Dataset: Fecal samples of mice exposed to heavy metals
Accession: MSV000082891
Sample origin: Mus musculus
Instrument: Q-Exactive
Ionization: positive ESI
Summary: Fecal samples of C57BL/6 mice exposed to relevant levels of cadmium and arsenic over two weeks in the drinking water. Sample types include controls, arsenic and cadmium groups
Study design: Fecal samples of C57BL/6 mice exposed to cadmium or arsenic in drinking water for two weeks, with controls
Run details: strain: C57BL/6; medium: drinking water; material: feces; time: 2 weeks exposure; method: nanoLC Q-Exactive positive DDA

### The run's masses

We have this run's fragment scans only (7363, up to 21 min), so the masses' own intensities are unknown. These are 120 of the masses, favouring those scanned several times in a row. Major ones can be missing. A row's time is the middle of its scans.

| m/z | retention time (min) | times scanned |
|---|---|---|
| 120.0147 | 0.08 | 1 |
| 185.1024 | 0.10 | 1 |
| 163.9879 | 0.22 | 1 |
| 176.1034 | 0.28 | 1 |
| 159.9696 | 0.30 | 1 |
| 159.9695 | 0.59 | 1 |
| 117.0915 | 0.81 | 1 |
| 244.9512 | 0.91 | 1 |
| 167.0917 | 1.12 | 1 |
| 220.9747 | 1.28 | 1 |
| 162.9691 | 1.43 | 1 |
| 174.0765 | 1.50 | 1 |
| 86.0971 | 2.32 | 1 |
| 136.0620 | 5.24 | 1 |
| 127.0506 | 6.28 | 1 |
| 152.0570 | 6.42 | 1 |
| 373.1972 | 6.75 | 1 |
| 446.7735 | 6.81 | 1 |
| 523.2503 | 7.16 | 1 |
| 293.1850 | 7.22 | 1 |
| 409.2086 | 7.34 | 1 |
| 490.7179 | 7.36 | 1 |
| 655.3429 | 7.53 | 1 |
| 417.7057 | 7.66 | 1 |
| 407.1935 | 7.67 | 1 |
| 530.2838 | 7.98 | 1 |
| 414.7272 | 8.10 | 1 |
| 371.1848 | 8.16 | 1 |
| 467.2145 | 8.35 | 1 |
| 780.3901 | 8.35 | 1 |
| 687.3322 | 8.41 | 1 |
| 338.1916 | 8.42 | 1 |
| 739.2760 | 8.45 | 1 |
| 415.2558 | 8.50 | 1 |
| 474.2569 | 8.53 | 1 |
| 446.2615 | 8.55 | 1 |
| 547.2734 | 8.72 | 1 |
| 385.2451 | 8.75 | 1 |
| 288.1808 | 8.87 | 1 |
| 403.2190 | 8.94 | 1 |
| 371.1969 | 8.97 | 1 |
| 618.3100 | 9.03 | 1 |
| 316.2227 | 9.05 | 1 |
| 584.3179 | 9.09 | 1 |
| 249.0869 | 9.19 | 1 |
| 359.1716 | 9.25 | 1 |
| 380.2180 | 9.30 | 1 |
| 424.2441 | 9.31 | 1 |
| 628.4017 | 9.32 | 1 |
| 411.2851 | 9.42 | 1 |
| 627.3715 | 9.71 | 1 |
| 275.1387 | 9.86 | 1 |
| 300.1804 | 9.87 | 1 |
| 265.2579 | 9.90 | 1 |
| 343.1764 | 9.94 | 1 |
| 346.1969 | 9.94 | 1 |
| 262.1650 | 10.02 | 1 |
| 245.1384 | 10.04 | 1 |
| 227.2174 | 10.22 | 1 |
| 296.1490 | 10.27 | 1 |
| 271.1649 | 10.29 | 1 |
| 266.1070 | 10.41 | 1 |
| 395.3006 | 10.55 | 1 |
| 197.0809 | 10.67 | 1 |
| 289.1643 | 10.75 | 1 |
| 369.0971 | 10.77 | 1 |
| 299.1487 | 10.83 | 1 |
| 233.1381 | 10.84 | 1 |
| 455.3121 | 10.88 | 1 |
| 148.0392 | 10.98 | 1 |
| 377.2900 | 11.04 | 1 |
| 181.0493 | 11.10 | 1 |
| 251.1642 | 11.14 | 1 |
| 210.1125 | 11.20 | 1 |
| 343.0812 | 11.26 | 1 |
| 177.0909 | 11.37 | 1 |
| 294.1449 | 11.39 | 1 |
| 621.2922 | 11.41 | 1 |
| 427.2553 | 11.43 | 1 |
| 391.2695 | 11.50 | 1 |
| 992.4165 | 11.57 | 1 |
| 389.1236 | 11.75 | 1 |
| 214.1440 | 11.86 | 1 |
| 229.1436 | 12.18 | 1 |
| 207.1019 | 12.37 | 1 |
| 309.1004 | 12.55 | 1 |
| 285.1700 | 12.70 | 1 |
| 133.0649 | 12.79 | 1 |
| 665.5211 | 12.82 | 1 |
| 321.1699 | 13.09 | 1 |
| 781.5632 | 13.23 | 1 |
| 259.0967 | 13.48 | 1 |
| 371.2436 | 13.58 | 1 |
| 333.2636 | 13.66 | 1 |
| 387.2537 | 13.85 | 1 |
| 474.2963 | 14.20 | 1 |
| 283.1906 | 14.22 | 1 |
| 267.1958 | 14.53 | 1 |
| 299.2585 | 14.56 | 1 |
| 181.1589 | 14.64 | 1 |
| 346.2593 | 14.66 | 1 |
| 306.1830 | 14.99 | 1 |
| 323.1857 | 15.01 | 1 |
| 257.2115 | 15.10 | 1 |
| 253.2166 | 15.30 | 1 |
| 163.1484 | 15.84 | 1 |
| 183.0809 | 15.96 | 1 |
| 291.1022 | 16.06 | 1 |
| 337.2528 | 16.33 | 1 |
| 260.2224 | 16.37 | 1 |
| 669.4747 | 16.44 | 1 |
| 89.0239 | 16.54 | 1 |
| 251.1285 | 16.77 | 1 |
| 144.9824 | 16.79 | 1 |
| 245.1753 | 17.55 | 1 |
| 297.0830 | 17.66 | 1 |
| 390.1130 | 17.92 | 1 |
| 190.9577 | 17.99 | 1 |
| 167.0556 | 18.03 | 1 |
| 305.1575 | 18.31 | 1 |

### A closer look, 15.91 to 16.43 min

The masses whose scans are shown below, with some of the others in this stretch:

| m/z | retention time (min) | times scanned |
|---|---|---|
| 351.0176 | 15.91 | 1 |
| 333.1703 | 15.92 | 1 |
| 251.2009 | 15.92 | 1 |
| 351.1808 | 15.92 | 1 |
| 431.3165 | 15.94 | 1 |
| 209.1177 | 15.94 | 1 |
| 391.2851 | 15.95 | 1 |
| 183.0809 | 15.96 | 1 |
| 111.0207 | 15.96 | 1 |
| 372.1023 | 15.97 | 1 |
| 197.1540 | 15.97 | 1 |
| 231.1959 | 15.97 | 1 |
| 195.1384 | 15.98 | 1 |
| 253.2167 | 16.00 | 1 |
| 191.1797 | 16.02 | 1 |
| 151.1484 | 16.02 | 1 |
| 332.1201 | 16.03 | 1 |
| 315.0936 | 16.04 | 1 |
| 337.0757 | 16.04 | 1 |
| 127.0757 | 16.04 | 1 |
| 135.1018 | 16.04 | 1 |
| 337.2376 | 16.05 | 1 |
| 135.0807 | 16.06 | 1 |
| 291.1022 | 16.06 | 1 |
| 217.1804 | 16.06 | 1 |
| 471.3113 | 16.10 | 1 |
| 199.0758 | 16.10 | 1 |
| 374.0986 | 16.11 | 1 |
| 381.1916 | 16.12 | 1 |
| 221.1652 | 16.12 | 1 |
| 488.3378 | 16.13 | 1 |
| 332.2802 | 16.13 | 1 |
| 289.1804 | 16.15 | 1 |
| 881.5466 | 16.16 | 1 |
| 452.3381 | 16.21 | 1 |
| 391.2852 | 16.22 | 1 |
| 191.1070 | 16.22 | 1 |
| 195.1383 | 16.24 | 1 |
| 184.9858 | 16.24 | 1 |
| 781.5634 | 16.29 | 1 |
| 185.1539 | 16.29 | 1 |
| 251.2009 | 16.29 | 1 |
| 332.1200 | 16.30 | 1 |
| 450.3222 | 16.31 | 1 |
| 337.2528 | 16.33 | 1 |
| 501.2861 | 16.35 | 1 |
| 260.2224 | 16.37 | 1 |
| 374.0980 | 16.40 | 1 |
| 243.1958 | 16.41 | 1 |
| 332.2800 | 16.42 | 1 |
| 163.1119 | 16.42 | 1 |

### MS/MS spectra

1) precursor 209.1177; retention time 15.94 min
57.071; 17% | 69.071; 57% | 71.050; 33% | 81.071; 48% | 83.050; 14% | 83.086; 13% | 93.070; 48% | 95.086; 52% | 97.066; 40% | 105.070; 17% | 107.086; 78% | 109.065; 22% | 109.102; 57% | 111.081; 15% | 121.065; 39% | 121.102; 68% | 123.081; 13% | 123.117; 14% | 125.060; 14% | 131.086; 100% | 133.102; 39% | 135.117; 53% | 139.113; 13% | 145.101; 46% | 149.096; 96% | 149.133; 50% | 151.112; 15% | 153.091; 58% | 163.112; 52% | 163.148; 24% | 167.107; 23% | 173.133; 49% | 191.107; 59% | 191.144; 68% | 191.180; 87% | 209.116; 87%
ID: Likely formula C12H16O3 ([M+H]+, ion C12H17O3+). Estimated probability 0.85.
Structure candidates for C12H16O3 [M+H]+, most likely first: Anisyl butyrate, CCCC(=O)OCc1ccc(OC)cc1 (0.17) | not listed (0.83)
Peak assignments: 209.116: precursor | 191.107: C12H15O2+ | 167.107: C10H15O2+ | 163.112: C11H15O+ | 153.091: C9H13O2+ | 151.112: C10H15O+ | 149.096: C10H13O+ | 145.101: C11H13+ | 139.113: C9H15O+ | 135.117: C10H15+ | 133.102: C10H13+ | 131.086: C10H11+ | 125.060: C7H9O2+ | 123.117: C9H15+ | 123.081: C8H11O+ | 121.102: C9H13+ | 121.065: C8H9O+ | 111.081: C7H11O+ | 109.102: C8H13+ | 109.065: C7H9O+ | 107.086: C8H11+ | 105.070: C8H9+ | 97.066: C6H9O+ | 95.086: C7H11+ | 93.070: C7H9+ | 83.086: C6H11+ | 83.050: C5H7O+ | 81.071: C6H9+ | 71.050: C4H7O+ | 69.071: C5H9+ | 57.071: C4H9+

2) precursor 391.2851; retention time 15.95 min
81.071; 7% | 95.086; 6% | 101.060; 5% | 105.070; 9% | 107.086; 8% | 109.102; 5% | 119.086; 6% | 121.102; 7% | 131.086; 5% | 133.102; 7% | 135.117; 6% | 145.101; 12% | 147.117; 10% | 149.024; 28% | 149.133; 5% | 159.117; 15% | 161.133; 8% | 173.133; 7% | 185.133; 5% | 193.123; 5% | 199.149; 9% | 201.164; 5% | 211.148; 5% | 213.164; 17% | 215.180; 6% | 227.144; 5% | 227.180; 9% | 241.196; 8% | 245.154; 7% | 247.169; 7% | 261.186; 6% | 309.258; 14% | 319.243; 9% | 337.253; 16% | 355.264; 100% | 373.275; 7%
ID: Likely 12-Ketolithocholic acid, CC(CCC(=O)O)C1CCC2C3CCC4CC(O)CCC4(C)C3CC(=O)C12C or a close isomer (C24H38O4, [M+H]+). Estimated probability 0.73.
Structure candidates for C24H38O4 [M+H]+, most likely first: 12-Ketolithocholic acid, CC(CCC(=O)O)C1CCC2C3CCC4CC(O)CCC4(C)C3CC(=O)C12C (0.28) | 3beta-Hydroxy-11-oxo-5beta-cholan-24-oic Acid, CC(CCC(=O)O)C1CCC2C3CCC4CC(O)CCC4(C)C3C(=O)CC12C (0.12) | 3alpha,7beta-Dihydroxy-5beta-chol-22-en-24-oic Acid, CC(C=CC(=O)O)C1CCC2C3C(O)CC4CC(O)CCC4(C)C3CCC12C (0.06) | 7beta-Hydroxy-12-oxo-5beta-cholan-24-oic Acid, CC(CCC(=O)O)C1CCC2C3C(O)CC4CCCCC4(C)C3CC(=O)C12C (0.05) | not listed (0.49)
Peak assignments: 373.275: C24H37O3+ | 355.264: C24H35O2+ | 337.253: C24H33O+ | 319.243: C24H31+ | 309.258: C23H33+ | 261.186: C17H25O2+ | 247.169: C16H23O2+ | 245.154: C16H21O2+ | 241.196: C18H25+ | 227.180: C17H23+ | 215.180: C16H23+ | 213.164: C16H21+ | 211.148: C16H19+ | 201.164: C15H21+ | 199.149: C15H19+ | 193.123: C12H17O2+ | 185.133: C14H17+ | 173.133: C13H17+ | 161.133: C12H17+ | 159.117: C12H15+ | 149.133: C11H17+ | 149.024: C8H5O3+ | 147.117: C11H15+ | 145.101: C11H13+ | 135.117: C10H15+ | 133.102: C10H13+ | 131.086: C10H11+ | 121.102: C9H13+ | 119.086: C9H11+ | 109.102: C8H13+ | 107.086: C8H11+ | 105.070: C8H9+ | 101.060: C5H9O2+ | 95.086: C7H11+ | 81.071: C6H9+

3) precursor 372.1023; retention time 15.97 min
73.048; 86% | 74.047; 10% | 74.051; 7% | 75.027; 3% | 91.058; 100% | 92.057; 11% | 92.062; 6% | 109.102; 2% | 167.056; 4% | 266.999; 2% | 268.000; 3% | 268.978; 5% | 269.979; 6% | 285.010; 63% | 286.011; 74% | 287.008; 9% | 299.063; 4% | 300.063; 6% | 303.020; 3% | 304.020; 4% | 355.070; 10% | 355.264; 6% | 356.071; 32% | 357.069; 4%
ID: Reads as metal adduct ion. A better scan would help confirm this. Estimated probability 0.91.

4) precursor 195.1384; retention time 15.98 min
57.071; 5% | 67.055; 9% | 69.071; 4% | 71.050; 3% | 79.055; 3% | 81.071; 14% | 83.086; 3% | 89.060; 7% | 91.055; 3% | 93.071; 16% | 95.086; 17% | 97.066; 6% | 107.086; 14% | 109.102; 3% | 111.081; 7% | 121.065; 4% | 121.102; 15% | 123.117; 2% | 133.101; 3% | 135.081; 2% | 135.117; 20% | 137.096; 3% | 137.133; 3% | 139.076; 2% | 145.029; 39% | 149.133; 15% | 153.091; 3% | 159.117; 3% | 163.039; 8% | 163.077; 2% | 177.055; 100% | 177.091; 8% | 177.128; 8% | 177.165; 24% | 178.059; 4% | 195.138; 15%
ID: Ion formula C12H19O2+; adduct and structure open. Some main peaks are unassigned, so the spectrum may be mixed.

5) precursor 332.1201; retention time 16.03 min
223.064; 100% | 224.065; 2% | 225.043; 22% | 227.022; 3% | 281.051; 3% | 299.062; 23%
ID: Reads as siloxane background ion. Estimated probability 0.95.

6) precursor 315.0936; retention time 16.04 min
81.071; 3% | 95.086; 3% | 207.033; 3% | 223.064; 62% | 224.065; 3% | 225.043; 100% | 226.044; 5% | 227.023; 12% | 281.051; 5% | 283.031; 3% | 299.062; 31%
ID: Reads as siloxane background ion. Estimated probability 0.95.

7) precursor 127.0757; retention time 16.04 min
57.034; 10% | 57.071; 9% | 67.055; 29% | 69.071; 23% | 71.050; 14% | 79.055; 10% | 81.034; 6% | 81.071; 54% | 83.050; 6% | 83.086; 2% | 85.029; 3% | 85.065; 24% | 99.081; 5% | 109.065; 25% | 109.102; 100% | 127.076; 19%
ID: Likely formula C7H10O2 ([M+H]+, ion C7H11O2+). Estimated probability 0.88.
Peak assignments: 127.076: precursor | 109.065: C7H9O+ | 99.081: C6H11O+ | 85.065: C5H9O+ | 83.050: C5H7O+ | 81.071: C6H9+ | 81.034: C5H5O+ | 79.055: C6H7+ | 71.050: C4H7O+ | 69.071: C5H9+ | 67.055: C5H7+ | 57.071: C4H9+ | 57.034: C3H5O+

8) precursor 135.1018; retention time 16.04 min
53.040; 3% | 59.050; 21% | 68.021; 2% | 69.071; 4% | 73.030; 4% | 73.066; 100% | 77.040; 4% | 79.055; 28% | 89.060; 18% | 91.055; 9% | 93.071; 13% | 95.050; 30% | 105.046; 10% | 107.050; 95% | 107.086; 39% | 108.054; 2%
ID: Likely 2-(2-Ethoxyethoxy)ethanol, CCOCCOCCO (C6H14O3, [M+H]+).

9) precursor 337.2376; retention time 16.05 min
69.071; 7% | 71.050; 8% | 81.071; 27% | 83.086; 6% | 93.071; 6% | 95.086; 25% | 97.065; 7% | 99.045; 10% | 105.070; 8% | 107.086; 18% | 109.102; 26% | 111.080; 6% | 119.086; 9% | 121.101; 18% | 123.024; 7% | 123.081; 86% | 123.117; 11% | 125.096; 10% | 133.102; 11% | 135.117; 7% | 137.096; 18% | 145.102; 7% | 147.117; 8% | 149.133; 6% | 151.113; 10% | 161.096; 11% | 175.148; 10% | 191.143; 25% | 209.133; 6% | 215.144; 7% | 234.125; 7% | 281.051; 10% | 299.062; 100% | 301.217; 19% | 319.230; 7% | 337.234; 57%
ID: Likely formula C20H32O4 ([M+H]+, ion C20H33O4+). Estimated probability 0.92.
Peak assignments: 301.217: C20H29O2+ | 191.143: C13H19O+ | 175.148: C13H19+ | 161.096: C11H13O+ | 151.113: C10H15O+ | 149.133: C11H17+ | 147.117: C11H15+ | 145.102: C11H13+ | 137.096: C9H13O+ | 135.117: C10H15+ | 133.102: C10H13+ | 125.096: C8H13O+ | 123.117: C9H15+ | 123.081: C8H11O+ | 121.101: C9H13+ | 119.086: C9H11+ | 111.080: C7H11O+ | 109.102: C8H13+ | 107.086: C8H11+ | 105.070: C8H9+ | 99.045: C5H7O2+ | 97.065: C6H9O+ | 95.086: C7H11+ | 93.071: C7H9+ | 83.086: C6H11+ | 81.071: C6H9+ | 71.050: C4H7O+ | 69.071: C5H9+

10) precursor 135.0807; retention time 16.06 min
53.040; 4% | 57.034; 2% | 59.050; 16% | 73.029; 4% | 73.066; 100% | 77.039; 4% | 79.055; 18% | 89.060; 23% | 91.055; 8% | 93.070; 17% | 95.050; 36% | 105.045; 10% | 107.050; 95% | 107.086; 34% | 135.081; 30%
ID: Ion formula C9H11O+; adduct and structure open. Estimated probability 1.00.
Peak assignments: 135.081: precursor | 107.086: C8H11+ | 107.050: C7H7O+ | 95.050: C6H7O+ | 93.070: C7H9+ | 91.055: C7H7+ | 79.055: C6H7+ | 59.050: C3H7O+ | 53.040: C4H5+

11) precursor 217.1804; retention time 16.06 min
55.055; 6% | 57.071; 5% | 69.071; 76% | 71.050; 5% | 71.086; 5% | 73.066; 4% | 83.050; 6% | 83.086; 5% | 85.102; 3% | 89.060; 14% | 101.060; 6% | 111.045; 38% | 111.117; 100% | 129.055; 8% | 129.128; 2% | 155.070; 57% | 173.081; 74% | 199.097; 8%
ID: Likely formula C12H24O3 ([M+H]+, ion C12H25O3+). Estimated probability 0.79.
Structure candidates for C12H24O3 [M+H]+, most likely first: CC(C)C(=O)OCC(C)(C)C(O)C(C)C (0.25) | (1-hydroxy-2,2,4-trimethylpentan-3-yl) 2-methylpropanoate, CC(C)C(=O)OC(C(C)C)C(C)(C)CO (0.05) | 3-hydroxy-2,4,4-trimethylpentyl 2-methylpropanoate, CC(C)C(=O)OCC(C)C(O)C(C)(C)C (0.03) | not listed (0.67)
Peak assignments: 111.117: C8H15+ | 101.060: C5H9O2+ | 83.086: C6H11+ | 83.050: C5H7O+ | 73.066: C4H9O+ | 71.086: C5H11+ | 71.050: C4H7O+ | 69.071: C5H9+ | 57.071: C4H9+ | 55.055: C4H7+

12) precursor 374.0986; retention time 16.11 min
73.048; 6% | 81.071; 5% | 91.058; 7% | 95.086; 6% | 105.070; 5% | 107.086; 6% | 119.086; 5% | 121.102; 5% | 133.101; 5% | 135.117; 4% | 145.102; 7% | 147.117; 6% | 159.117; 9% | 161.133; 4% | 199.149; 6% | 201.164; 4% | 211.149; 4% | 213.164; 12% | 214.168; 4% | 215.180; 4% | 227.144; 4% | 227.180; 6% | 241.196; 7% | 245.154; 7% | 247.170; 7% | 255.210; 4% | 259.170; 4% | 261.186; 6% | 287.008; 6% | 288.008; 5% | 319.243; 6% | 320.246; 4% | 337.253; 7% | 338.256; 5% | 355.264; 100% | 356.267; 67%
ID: Fragments with one fitting formula: 159.117 C12H15+, 147.117 C11H15+, 145.102 C11H13+, 133.101 C10H13+, 119.086 C9H11+, 107.086 C8H11+, 105.070 C8H9+, 95.086 C7H11+.

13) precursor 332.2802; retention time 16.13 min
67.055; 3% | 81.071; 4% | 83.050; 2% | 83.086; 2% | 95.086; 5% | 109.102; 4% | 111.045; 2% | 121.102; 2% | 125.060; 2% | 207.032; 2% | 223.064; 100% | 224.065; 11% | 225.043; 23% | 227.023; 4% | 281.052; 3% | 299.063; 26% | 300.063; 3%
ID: Reads as siloxane background ion. Estimated probability 0.95.

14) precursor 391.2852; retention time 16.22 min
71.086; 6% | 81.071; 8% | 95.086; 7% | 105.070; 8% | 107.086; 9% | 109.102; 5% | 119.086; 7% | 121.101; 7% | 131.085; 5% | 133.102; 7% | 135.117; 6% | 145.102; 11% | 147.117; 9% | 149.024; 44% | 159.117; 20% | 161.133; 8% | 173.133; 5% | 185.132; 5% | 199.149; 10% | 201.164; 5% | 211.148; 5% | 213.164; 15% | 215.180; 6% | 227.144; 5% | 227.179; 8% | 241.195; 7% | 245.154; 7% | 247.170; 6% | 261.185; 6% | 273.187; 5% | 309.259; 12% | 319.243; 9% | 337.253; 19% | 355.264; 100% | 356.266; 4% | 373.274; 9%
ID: Likely 12-Ketolithocholic acid, CC(CCC(=O)O)C1CCC2C3CCC4CC(O)CCC4(C)C3CC(=O)C12C or a close isomer (C24H38O4, [M+H]+). Estimated probability 0.74. Likely class: Steroids and steroid derivatives.
Structure candidates for C24H38O4 [M+H]+, most likely first: 12-Ketolithocholic acid, CC(CCC(=O)O)C1CCC2C3CCC4CC(O)CCC4(C)C3CC(=O)C12C (0.28) | 3beta-Hydroxy-11-oxo-5beta-cholan-24-oic Acid, CC(CCC(=O)O)C1CCC2C3CCC4CC(O)CCC4(C)C3C(=O)CC12C (0.12) | 3alpha,7beta-Dihydroxy-5beta-chol-22-en-24-oic Acid, CC(C=CC(=O)O)C1CCC2C3C(O)CC4CC(O)CCC4(C)C3CCC12C (0.06) | 7beta-Hydroxy-12-oxo-5beta-cholan-24-oic Acid, CC(CCC(=O)O)C1CCC2C3C(O)CC4CCCCC4(C)C3CC(=O)C12C (0.05) | not listed (0.49)
Peak assignments: 373.274: C24H37O3+ | 355.264: C24H35O2+ | 337.253: C24H33O+ | 319.243: C24H31+ | 309.259: C23H33+ | 273.187: C18H25O2+ | 261.185: C17H25O2+ | 247.170: C16H23O2+ | 245.154: C16H21O2+ | 241.195: C18H25+ | 227.179: C17H23+ | 215.180: C16H23+ | 213.164: C16H21+ | 211.148: C16H19+ | 201.164: C15H21+ | 199.149: C15H19+ | 173.133: C13H17+ | 161.133: C12H17+ | 159.117: C12H15+ | 149.024: C8H5O3+ | 147.117: C11H15+ | 145.102: C11H13+ | 135.117: C10H15+ | 133.102: C10H13+ | 131.085: C10H11+ | 121.101: C9H13+ | 119.086: C9H11+ | 109.102: C8H13+ | 107.086: C8H11+ | 105.070: C8H9+ | 95.086: C7H11+ | 81.071: C6H9+ | 71.086: C5H11+

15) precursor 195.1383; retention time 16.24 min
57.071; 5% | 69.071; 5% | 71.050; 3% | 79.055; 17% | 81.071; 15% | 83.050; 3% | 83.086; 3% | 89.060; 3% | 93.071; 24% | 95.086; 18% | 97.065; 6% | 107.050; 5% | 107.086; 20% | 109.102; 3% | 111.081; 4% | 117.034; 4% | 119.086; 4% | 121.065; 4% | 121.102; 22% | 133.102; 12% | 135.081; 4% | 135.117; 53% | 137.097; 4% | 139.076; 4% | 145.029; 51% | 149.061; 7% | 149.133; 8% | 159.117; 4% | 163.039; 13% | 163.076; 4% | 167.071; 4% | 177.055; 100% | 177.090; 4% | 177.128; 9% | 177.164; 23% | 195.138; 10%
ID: Ion formula C12H19O2+; adduct and structure open.

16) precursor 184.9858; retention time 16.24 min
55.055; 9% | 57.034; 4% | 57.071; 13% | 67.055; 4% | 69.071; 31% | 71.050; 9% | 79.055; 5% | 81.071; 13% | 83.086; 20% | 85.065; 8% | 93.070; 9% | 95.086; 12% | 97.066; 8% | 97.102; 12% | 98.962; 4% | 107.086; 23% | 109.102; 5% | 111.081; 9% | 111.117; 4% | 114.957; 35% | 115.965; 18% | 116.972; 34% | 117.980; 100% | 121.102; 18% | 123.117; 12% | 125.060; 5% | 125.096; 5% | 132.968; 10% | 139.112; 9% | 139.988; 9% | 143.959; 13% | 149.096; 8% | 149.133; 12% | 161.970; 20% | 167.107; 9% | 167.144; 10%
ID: Unknown.

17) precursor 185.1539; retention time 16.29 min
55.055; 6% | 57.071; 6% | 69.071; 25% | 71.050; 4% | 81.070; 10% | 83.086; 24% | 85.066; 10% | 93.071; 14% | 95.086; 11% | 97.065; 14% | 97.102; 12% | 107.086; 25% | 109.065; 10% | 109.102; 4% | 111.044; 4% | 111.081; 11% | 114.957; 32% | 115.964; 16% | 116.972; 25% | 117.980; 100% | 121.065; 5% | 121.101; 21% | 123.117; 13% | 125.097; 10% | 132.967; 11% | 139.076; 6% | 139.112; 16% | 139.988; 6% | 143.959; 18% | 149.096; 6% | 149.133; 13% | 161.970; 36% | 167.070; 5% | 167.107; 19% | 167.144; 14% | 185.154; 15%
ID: Likely formula C11H20O2 ([M+H]+, ion C11H21O2+).

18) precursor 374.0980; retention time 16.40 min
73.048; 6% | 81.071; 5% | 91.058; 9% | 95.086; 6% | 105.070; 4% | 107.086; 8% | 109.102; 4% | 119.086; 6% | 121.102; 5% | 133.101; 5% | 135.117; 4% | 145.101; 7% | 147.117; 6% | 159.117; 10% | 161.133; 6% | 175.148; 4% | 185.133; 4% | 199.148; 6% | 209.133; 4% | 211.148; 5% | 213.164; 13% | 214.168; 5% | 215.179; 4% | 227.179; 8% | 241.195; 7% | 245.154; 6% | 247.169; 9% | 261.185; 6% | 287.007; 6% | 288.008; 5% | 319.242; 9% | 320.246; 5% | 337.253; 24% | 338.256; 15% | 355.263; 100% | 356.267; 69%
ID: Fragments with one fitting formula: 161.133 C12H17+, 159.117 C12H15+, 147.117 C11H15+, 145.101 C11H13+, 121.102 C9H13+, 119.086 C9H11+, 107.086 C8H11+, 95.086 C7H11+, 81.071 C6H9+.

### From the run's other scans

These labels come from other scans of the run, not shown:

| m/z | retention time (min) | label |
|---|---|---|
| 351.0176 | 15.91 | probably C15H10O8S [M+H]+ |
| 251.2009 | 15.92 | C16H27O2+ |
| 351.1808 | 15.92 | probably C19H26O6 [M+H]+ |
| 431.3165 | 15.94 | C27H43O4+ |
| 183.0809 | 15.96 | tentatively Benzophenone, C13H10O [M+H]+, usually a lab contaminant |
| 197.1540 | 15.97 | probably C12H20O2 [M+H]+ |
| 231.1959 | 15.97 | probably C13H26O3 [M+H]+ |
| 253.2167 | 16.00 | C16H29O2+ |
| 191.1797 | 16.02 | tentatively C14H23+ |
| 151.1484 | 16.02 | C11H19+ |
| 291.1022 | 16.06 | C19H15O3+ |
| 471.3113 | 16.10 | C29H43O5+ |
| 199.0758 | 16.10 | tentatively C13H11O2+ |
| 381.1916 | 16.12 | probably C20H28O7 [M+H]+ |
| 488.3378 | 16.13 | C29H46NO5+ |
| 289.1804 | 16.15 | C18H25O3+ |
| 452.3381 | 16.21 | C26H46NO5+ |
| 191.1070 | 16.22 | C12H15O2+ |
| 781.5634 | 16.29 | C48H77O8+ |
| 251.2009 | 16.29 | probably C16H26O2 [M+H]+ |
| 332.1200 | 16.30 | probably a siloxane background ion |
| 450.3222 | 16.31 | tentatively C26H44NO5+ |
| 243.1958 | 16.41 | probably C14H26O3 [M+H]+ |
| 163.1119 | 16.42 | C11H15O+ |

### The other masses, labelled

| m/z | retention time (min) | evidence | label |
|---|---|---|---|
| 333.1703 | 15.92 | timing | probably [M+H-H2O]+ of the molecule that gives 351.1808 (C19H26O6) |
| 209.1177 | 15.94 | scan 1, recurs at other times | probably C12H16O3 [M+H]+ (perhaps background, or a peak's tail) |
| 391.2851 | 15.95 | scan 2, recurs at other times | likely 12-Ketolithocholic acid or an isomer, C24H38O4 [M+H]+ (perhaps background, or a peak's tail) |
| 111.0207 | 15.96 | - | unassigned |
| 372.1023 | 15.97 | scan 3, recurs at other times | probably a metal adduct ion (perhaps background, or a peak's tail) |
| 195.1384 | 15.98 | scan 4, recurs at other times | probably C12H19O2+ (the spectrum may be mixed) (perhaps background, or a peak's tail) |
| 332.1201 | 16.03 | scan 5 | probably a siloxane background ion |
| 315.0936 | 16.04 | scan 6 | probably a siloxane background ion |
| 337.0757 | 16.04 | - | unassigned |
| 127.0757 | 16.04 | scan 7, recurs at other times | probably C7H10O2 [M+H]+ (perhaps background, or a peak's tail) |
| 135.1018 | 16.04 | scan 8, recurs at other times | likely 2-(2-Ethoxyethoxy)ethanol, C6H14O3 [M+H]+, usually a lab contaminant (perhaps background, or a peak's tail) |
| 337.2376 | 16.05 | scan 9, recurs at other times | probably C20H32O4 [M+H]+ (perhaps background, or a peak's tail) |
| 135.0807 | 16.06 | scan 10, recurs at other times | C9H11O+ (perhaps background, or a peak's tail) |
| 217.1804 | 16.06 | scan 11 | probably C12H24O3 [M+H]+ |
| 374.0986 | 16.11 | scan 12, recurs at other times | unassigned (perhaps background, or a peak's tail) |
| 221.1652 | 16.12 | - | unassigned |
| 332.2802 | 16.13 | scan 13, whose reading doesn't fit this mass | unassigned |
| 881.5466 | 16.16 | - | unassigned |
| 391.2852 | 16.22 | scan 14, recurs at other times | likely 12-Ketolithocholic acid or an isomer, C24H38O4 [M+H]+ (perhaps background, or a peak's tail) |
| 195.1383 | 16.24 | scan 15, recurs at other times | probably C12H19O2+ (perhaps background, or a peak's tail) |
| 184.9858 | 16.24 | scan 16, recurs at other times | unassigned (perhaps background, or a peak's tail) |
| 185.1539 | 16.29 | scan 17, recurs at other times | probably C11H20O2 [M+H]+ (perhaps background, or a peak's tail) |
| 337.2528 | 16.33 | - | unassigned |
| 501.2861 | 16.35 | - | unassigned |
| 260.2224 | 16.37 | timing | probably [M+NH4]+ of the molecule that gives 243.1958 (C14H26O3) |
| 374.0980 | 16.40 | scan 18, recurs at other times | unassigned (perhaps background, or a peak's tail) |
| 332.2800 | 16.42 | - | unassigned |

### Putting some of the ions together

- At 15.92 min, 2 masses probably come from one molecule, C19H26O6: 351.1808 [M+H]+ and 333.1703 [M+H-H2O]+.
- At 16.41 min, 2 masses probably come from one molecule, C14H26O3: 243.1958 [M+H]+ and 260.2224 [M+NH4]+.